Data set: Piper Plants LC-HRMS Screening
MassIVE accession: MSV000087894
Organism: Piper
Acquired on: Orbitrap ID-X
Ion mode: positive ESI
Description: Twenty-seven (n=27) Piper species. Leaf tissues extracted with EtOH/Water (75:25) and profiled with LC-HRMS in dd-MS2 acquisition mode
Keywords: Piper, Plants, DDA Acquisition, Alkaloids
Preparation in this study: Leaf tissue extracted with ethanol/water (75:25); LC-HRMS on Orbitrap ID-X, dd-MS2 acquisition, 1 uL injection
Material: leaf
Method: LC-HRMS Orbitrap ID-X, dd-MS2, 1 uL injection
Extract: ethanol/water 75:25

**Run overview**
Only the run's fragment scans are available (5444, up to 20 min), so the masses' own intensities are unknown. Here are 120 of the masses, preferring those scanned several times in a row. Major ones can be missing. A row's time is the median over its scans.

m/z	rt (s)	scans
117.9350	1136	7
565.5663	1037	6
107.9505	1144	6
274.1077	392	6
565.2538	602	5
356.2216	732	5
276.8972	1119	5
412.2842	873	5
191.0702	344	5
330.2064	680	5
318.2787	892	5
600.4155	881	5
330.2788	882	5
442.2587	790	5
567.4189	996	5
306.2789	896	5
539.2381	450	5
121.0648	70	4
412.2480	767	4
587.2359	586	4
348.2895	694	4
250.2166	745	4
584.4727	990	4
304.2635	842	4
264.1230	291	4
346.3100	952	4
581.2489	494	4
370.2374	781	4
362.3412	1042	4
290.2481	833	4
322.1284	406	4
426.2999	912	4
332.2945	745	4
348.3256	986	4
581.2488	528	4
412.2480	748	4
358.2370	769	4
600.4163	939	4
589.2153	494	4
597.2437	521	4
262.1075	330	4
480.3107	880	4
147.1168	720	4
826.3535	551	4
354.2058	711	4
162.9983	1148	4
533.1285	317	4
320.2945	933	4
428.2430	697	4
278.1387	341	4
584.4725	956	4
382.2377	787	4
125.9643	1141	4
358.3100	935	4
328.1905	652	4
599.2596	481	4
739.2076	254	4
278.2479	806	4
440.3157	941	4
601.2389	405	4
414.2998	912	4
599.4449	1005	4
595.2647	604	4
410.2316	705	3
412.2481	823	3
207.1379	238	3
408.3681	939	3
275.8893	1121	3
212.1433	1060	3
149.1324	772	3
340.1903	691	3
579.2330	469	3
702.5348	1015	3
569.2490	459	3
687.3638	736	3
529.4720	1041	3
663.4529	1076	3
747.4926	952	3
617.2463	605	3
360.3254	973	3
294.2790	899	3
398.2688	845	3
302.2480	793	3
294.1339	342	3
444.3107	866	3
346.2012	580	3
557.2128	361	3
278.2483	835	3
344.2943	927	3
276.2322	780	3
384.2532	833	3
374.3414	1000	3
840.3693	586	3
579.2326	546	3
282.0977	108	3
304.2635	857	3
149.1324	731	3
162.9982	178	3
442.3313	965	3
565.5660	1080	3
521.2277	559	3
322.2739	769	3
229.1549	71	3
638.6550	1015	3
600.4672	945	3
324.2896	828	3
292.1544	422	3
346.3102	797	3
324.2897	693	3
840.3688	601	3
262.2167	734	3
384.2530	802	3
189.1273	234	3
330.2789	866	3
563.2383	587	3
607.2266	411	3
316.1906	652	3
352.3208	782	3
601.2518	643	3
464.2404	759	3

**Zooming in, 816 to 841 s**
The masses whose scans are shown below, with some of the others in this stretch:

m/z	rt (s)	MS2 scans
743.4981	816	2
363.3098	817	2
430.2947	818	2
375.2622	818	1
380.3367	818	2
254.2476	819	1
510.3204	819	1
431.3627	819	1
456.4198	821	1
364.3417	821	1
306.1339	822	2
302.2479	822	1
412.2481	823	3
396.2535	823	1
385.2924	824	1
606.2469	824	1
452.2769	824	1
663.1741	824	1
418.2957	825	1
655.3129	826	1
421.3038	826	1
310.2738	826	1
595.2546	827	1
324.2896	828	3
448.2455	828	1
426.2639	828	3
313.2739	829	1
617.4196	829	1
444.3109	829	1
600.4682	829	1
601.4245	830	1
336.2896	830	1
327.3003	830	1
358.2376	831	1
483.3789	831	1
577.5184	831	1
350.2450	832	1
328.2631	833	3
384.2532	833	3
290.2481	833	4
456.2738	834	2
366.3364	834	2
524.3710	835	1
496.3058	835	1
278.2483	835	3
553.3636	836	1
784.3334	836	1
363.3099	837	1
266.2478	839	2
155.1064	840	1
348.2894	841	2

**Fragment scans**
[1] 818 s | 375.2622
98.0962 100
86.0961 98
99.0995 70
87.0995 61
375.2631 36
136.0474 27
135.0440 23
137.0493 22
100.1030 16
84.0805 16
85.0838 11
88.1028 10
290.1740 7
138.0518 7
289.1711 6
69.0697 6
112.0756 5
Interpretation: By mass alone: 98.0962 C6H12N+, 86.0961 C5H12N+, 84.0805 C5H10N+, 69.0697 C5H9+.

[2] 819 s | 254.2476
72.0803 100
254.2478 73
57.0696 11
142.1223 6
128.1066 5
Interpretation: The ion is C16H32NO+. Likely class: Pyrrolidines.
Peak assignments: 57.0696 = C4H9+ | 72.0803 = C4H10N+ | 128.1066 = C7H14NO+ | 142.1223 = C8H16NO+ | 254.2478 = C16H32NO+ precursor

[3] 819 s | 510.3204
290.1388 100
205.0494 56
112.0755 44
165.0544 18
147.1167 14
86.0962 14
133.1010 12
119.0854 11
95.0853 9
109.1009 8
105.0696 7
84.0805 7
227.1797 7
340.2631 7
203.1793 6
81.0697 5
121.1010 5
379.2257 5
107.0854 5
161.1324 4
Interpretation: Ranked ion formulas (unconfirmed): C31H44NO5+ 0.66. Under C31H44NO5+: fragment formulas: 379.2257 C25H31O3+, 340.2631 C23H34NO+, 290.1388 C16H20NO4+, 227.1797 C17H23+, 205.0494 C11H9O4+, 203.1793 C15H23+, 165.0544 C9H9O3+, 161.1324 C12H17+, 147.1167 C11H15+, 133.1010 C10H13+, 121.1010 C9H13+, 119.0854 C9H11+, 112.0755 C6H10NO+, 109.1009 C8H13+, 107.0854 C8H11+, 105.0696 C8H9+, 95.0853 C7H11+, 86.0962 C5H12N+, 84.0805 C5H10N+, 81.0697 C6H9+.

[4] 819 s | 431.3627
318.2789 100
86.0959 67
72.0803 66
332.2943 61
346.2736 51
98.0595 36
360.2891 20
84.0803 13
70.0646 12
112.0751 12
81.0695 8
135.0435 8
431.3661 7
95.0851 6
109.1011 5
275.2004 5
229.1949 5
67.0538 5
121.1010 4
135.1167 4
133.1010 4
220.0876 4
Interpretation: Best ion formula, uncertain: C27H47N2O2+.
Peak assignments: 67.0538 = C5H7+ | 70.0646 = C4H8N+ | 72.0803 = C4H10N+ | 81.0695 = C6H9+ | 84.0803 = C5H10N+ | 86.0959 = C5H12N+ | 95.0851 = C7H11+ | 98.0595 = C5H8NO+ | 109.1011 = C8H13+ | 112.0751 = C6H10NO+ | 121.1010 = C9H13+ | 133.1010 = C10H13+ | 135.0435 = C8H7O2+ | 135.1167 = C10H15+ | 229.1949 = C17H25+ | 275.2004 = C18H27O2+ | 318.2789 = C21H36NO+ | 332.2943 = C22H38NO+ (C5H9NO lost) | 346.2736 = C22H36NO2+ (C5H11N lost) | 360.2891 = C23H38NO2+ (C4H9N lost) | 431.3661 = C27H47N2O2+ precursor

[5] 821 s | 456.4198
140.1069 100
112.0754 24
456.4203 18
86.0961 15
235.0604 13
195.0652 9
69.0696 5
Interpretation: Best ion formula, uncertain: C31H54NO+.
Peak assignments: 69.0696 = C5H9+ | 86.0961 = C5H12N+ | 112.0754 = C6H10NO+ | 140.1069 = C8H14NO+ | 456.4203 = C31H54NO+ precursor

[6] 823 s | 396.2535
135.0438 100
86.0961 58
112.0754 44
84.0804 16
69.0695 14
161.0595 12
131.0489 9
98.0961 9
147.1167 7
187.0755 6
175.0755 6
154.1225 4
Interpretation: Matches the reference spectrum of Piperchabamide c. Formula C25H33NO3, ion [M+H]+, structure O=C(C=CC=CCCCCCCC=Cc1ccc2c(c1)OCO2)N1CCCCC1. The spectrum does not place double bonds or branches. (Organoheterocyclic compounds > Benzodioxoles).
Peak assignments: 69.0695 = C5H9+ | 84.0804 = C5H10N+ | 86.0961 = C5H12N+ | 98.0961 = C6H12N+ | 112.0754 = C6H10NO+ | 131.0489 = C9H7O+ | 135.0438 = C8H7O2+ | 161.0595 = C10H9O2+ | 175.0755 = C11H11O2+ | 187.0755 = C12H11O2+

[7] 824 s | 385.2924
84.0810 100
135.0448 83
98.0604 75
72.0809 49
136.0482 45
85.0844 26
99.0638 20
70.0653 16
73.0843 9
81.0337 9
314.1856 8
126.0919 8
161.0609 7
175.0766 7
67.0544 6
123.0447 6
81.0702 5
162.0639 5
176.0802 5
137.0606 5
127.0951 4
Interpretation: By mass alone: 98.0604 C5H8NO+, 84.0810 C5H10N+, 81.0702 C6H9+, 81.0337 C5H5O+, 72.0809 C4H10N+, 70.0653 C4H8N+, 67.0544 C5H7+.

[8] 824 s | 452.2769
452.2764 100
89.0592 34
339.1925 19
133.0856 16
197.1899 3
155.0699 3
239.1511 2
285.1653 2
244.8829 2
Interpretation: Ion C26H39NNaO4+, likely [M+Na]+ of C26H39NO4; structure open. Likely class: Benzodioxoles. Another ion of the same compound would help confirm this.
Peak assignments: 155.0699 = C8H11O3+ | 197.1899 = C13H25O+ | 339.1925 = C20H28NaO3+ | 452.2764 = C26H39NNaO4+ precursor

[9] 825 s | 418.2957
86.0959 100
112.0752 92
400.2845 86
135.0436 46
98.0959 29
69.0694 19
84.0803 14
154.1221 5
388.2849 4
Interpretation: The ion is C25H40NO4+. Likely class: Benzodioxoles.
Peak assignments: 69.0694 = C5H9+ | 84.0803 = C5H10N+ | 86.0959 = C5H12N+ | 98.0959 = C6H12N+ | 112.0752 = C6H10NO+ | 135.0436 = C8H7O2+ | 154.1221 = C9H16NO+ | 388.2849 = C24H38NO3+ (CH2O lost) | 400.2845 = C25H38NO3+ (H2O lost)

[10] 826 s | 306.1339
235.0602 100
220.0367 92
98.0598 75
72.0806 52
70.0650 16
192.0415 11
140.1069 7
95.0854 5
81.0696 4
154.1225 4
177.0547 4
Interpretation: Tentatively COc1c(C=CC(=O)N2CCCC2)cc2c(c1OC)OCO2 or a related isomer (C16H19NO5, [M+H]+).
Peak assignments: 70.0650 = C4H8N+ | 72.0806 = C4H10N+ | 81.0696 = C6H9+ | 95.0854 = C7H11+ | 98.0598 = C5H8NO+ | 140.1069 = C8H14NO+ | 154.1225 = C9H16NO+ | 177.0547 = C10H9O3+ | 192.0415 = C10H8O4+• | 220.0367 = C11H8O5+• | 235.0602 = C12H11O5+ (C4H9N lost)
Structure candidates for C16H19NO5 [M+H]+, most likely first: 0.28 COc1c(C=CC(=O)N2CCCC2)cc2c(c1OC)OCO2 | 0.28 COc1cc(C=CC(=O)N2CCCC2)c(OC)c2c1OCO2 | 0.44 other

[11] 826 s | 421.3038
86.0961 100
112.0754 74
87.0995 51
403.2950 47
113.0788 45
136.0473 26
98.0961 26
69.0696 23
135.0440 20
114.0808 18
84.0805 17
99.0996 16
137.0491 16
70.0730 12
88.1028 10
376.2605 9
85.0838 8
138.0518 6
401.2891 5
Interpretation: By mass alone: 112.0754 C6H10NO+, 98.0961 C6H12N+, 86.0961 C5H12N+, 84.0805 C5H10N+, 69.0696 C5H9+.

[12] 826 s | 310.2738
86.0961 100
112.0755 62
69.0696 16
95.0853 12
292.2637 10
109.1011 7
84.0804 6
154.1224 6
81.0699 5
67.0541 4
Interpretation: The ion is C19H36NO2+.
Peak assignments: 67.0541 = C5H7+ | 69.0696 = C5H9+ | 81.0699 = C6H9+ | 84.0804 = C5H10N+ | 86.0961 = C5H12N+ | 95.0853 = C7H11+ | 109.1011 = C8H13+ | 112.0755 = C6H10NO+ | 154.1224 = C9H16NO+ | 292.2637 = C19H34NO+ (H2O lost)

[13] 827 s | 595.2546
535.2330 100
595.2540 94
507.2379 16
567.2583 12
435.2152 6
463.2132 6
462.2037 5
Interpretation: Ranked ion formulas (unconfirmed): C34H35N4O6+ 0.08. Losses from the precursor: CO to 567.2583, C2H4O2 to 535.2330.

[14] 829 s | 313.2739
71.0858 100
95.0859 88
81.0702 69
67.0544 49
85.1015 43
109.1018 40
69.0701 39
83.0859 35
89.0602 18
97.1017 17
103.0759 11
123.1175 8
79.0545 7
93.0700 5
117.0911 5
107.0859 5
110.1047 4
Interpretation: The ion is C19H37O3+.
Peak assignments: 67.0544 = C5H7+ | 69.0701 = C5H9+ | 71.0858 = C5H11+ | 79.0545 = C6H7+ | 81.0702 = C6H9+ | 83.0859 = C6H11+ | 85.1015 = C6H13+ | 93.0700 = C7H9+ | 95.0859 = C7H11+ | 97.1017 = C7H13+ | 103.0759 = C5H11O2+ | 107.0859 = C8H11+ | 109.1018 = C8H13+ | 117.0911 = C6H13O2+ | 123.1175 = C9H15+

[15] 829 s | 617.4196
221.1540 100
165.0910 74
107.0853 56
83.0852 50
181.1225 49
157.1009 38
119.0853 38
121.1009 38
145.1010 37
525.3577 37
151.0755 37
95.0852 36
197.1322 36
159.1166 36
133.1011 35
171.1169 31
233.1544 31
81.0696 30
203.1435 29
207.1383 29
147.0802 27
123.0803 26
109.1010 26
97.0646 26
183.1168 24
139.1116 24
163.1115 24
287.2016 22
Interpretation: Ion C40H57O5+, likely [M+H]+ of C40H56O5; structure open.
Peak assignments: 81.0696 = C6H9+ | 83.0852 = C6H11+ | 95.0852 = C7H11+ | 97.0646 = C6H9O+ | 107.0853 = C8H11+ | 109.1010 = C8H13+ | 119.0853 = C9H11+ | 121.1009 = C9H13+ | 123.0803 = C8H11O+ | 133.1011 = C10H13+ | 139.1116 = C9H15O+ | 145.1010 = C11H13+ | 147.0802 = C10H11O+ | 151.0755 = C9H11O2+ | 157.1009 = C12H13+ | 159.1166 = C12H15+ | 163.1115 = C11H15O+ | 165.0910 = C10H13O2+ | 171.1169 = C13H15+ | 181.1225 = C11H17O2+ | 183.1168 = C14H15+ | 197.1322 = C15H17+ | 203.1435 = C14H19O+ | 207.1383 = C13H19O2+ | 221.1540 = C14H21O2+ | 525.3577 = C33H49O5+ (C7H8 lost)

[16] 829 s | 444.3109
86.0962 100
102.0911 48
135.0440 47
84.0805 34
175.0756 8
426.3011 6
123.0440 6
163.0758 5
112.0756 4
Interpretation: The ion is C27H42NO4+. Likely class: Benzodioxoles.
Peak assignments: 84.0805 = C5H10N+ | 86.0962 = C5H12N+ | 102.0911 = C5H12NO+ | 112.0756 = C6H10NO+ | 123.0440 = C7H7O2+ | 135.0440 = C8H7O2+ | 163.0758 = C10H11O2+ | 175.0756 = C11H11O2+

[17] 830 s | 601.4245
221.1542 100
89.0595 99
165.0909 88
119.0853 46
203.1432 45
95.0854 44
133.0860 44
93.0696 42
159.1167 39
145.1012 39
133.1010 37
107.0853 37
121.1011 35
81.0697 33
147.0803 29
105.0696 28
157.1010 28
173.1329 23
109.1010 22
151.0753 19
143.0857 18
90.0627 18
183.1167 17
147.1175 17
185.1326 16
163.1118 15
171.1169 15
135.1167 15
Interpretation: The ion is C40H57O4+. Likely class: Prenol lipids.
Peak assignments: 81.0697 = C6H9+ | 93.0696 = C7H9+ | 95.0854 = C7H11+ | 105.0696 = C8H9+ | 107.0853 = C8H11+ | 109.1010 = C8H13+ | 119.0853 = C9H11+ | 121.1011 = C9H13+ | 133.1010 = C10H13+ | 135.1167 = C10H15+ | 143.0857 = C11H11+ | 145.1012 = C11H13+ | 147.0803 = C10H11O+ | 147.1175 = C11H15+ | 151.0753 = C9H11O2+ | 157.1010 = C12H13+ | 159.1167 = C12H15+ | 163.1118 = C11H15O+ | 165.0909 = C10H13O2+ | 171.1169 = C13H15+ | 173.1329 = C13H17+ | 183.1167 = C14H15+ | 185.1326 = C14H17+ | 203.1432 = C14H19O+

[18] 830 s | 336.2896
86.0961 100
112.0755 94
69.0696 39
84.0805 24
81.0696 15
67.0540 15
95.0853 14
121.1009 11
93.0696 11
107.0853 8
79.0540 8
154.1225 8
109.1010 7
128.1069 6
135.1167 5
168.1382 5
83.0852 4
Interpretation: A weak lead: FA 16:2;O amide of piperidine, C21H37NO2, [M+H]+.
Peak assignments: 67.0540 = C5H7+ | 69.0696 = C5H9+ | 79.0540 = C6H7+ | 81.0696 = C6H9+ | 83.0852 = C6H11+ | 84.0805 = C5H10N+ | 86.0961 = C5H12N+ | 93.0696 = C7H9+ | 95.0853 = C7H11+ | 107.0853 = C8H11+ | 109.1010 = C8H13+ | 112.0755 = C6H10NO+ | 121.1009 = C9H13+ | 128.1069 = C7H14NO+ | 135.1167 = C10H15+ | 154.1225 = C9H16NO+ | 168.1382 = C10H18NO+

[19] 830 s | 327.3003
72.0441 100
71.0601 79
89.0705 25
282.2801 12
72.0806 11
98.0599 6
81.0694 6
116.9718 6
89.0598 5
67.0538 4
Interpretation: Ion C19H39N2O2+, likely [M+H]+ of C19H38N2O2; structure open.
Peak assignments: 67.0538 = C5H7+ | 71.0601 = C3H7N2+ | 72.0441 = C3H6NO+ | 72.0806 = C4H10N+ | 81.0694 = C6H9+ | 89.0705 = C3H9N2O+ | 98.0599 = C5H8NO+
Structure candidates for C19H38N2O2 [M+H]+, most likely first: 0.07 CCCCCCCCCCCCCCCC(=O)NCCNC=O (in silico) | 0.04 N-(3-amino-3-oxopropyl)hexadecanamide, CCCCCCCCCCCCCCCC(=O)NCCC(N)=O | 0.89 other

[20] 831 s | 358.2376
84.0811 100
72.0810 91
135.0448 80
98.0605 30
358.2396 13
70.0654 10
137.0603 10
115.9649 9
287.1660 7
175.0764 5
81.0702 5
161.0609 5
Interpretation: Ion C22H32NO3+, likely [M+H]+ of C22H31NO3; structure open.
Peak assignments: 70.0654 = C4H8N+ | 72.0810 = C4H10N+ | 81.0702 = C6H9+ | 84.0811 = C5H10N+ | 98.0605 = C5H8NO+ | 137.0603 = C8H9O2+ | 358.2396 = C22H32NO3+ precursor
Structure candidates for C22H31NO3 [M+H]+, most likely first: 0.21 O=C(CCCCCCCCC=Cc1ccc2c(c1)OCO2)N1CCCC1 (in silico) | 0.79 other

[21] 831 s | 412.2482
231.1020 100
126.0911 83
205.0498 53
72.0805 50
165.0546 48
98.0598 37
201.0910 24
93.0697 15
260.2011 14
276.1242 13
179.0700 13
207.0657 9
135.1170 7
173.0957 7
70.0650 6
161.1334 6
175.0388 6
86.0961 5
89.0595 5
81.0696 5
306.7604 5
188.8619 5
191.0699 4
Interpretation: Ion C25H34NO4+, likely [M+H]+ of C25H33NO4; structure open.
Peak assignments: 70.0650 = C4H8N+ | 72.0805 = C4H10N+ | 81.0696 = C6H9+ | 86.0961 = C5H12N+ | 93.0697 = C7H9+ | 98.0598 = C5H8NO+ | 126.0911 = C7H12NO+ | 135.1170 = C10H15+ | 165.0546 = C9H9O3+ | 173.0957 = C12H13O+ | 175.0388 = C10H7O3+ | 179.0700 = C10H11O3+ | 191.0699 = C11H11O3+ | 201.0910 = C13H13O2+ | 205.0498 = C11H9O4+ | 207.0657 = C11H11O4+ | 231.1020 = C14H15O3+ | 260.2011 = C17H26NO+

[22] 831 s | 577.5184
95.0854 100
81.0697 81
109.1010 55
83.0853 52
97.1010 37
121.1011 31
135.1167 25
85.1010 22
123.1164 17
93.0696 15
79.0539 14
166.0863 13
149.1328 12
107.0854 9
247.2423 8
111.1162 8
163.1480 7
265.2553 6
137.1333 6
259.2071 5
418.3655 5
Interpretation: Best ion formula, uncertain: C37H69O4+.
Peak assignments: 79.0539 = C6H7+ | 81.0697 = C6H9+ | 83.0853 = C6H11+ | 85.1010 = C6H13+ | 93.0696 = C7H9+ | 95.0854 = C7H11+ | 97.1010 = C7H13+ | 107.0854 = C8H11+ | 109.1010 = C8H13+ | 111.1162 = C8H15+ | 121.1011 = C9H13+ | 123.1164 = C9H15+ | 135.1167 = C10H15+ | 149.1328 = C11H17+ | 163.1480 = C12H19+ | 247.2423 = C18H31+

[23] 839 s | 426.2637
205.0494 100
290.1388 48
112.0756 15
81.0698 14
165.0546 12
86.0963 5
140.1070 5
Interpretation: Ion C26H36NO4+, likely [M+H]+ of C26H35NO4; structure open.
Peak assignments: 81.0698 = C6H9+ | 86.0963 = C5H12N+ | 112.0756 = C6H10NO+ | 140.1070 = C8H14NO+ | 165.0546 = C9H9O3+ | 205.0494 = C11H9O4+ | 290.1388 = C16H20NO4+

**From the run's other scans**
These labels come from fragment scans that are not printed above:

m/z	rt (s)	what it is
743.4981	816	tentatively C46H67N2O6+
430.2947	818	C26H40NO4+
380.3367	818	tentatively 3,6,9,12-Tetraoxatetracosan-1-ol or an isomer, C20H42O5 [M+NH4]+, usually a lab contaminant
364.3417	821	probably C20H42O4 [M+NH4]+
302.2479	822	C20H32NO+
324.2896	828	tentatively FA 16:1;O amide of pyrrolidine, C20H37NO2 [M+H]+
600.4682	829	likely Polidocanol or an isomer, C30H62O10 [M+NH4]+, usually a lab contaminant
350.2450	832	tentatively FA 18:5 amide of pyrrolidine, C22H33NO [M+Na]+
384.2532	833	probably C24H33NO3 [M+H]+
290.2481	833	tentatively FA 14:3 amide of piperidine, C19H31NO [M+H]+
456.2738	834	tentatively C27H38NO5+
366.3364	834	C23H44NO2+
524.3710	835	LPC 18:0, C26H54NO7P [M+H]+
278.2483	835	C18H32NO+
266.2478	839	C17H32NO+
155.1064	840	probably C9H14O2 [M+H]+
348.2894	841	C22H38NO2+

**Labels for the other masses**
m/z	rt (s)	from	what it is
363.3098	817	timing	probably [M+H]+ of the molecule that gives 380.3367 (tentatively 3,6,9,12-Tetraoxatetracosan-1-ol or an isomer), usually a lab contaminant
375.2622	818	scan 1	unknown
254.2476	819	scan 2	C16H32NO+
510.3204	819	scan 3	unknown
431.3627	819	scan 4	tentatively C27H47N2O2+
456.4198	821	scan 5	tentatively C31H54NO+
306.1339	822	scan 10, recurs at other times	tentatively COc1c(C=CC(=O)N2CCCC2)cc2c(c1OC)OCO2 or an isomer, C16H19NO5 [M+H]+ (perhaps background, or a peak's tail)
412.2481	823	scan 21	probably C25H33NO4 [M+H]+
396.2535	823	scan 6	putatively Piperchabamide c or an isomer, C25H33NO3 [M+H]+
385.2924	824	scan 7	unknown
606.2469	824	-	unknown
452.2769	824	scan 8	probably C26H39NO4 [M+Na]+
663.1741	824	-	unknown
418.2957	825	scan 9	C25H40NO4+
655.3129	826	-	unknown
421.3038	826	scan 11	unknown
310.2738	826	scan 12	C19H36NO2+
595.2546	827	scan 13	unknown
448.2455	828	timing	probably [M+Na]+ of the molecule that gives 426.2639 (C26H35NO4)
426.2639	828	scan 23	probably C26H35NO4 [M+H]+
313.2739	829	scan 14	C19H37O3+
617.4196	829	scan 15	probably C40H56O5 [M+H]+
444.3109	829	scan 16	C27H42NO4+
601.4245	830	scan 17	C40H57O4+
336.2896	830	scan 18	tentatively FA 16:2;O amide of piperidine, C21H37NO2 [M+H]+
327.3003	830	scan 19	probably C19H38N2O2 [M+H]+
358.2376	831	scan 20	probably C22H31NO3 [M+H]+
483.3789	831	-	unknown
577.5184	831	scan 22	tentatively C37H69O4+
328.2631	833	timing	probably [M+H]+ of the molecule that gives 350.2450 (tentatively FA 18:5 amide of pyrrolidine)
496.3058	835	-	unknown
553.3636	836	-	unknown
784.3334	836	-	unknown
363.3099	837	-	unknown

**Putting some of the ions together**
- At 818 s, 2 masses probably come from one molecule, tentatively 3,6,9,12-Tetraoxatetracosan-1-ol or an isomer (C20H42O5), usually a lab contaminant: 380.3367 [M+NH4]+ and 363.3098 [M+H]+.
- At 828 s, 2 masses probably come from one molecule, C26H35NO4: 426.2639 [M+H]+ and 448.2455 [M+Na]+.
- At 832 s, 2 masses probably come from one molecule, tentatively FA 18:5 amide of pyrrolidine (C22H33NO): 350.2450 [M+Na]+ and 328.2631 [M+H]+.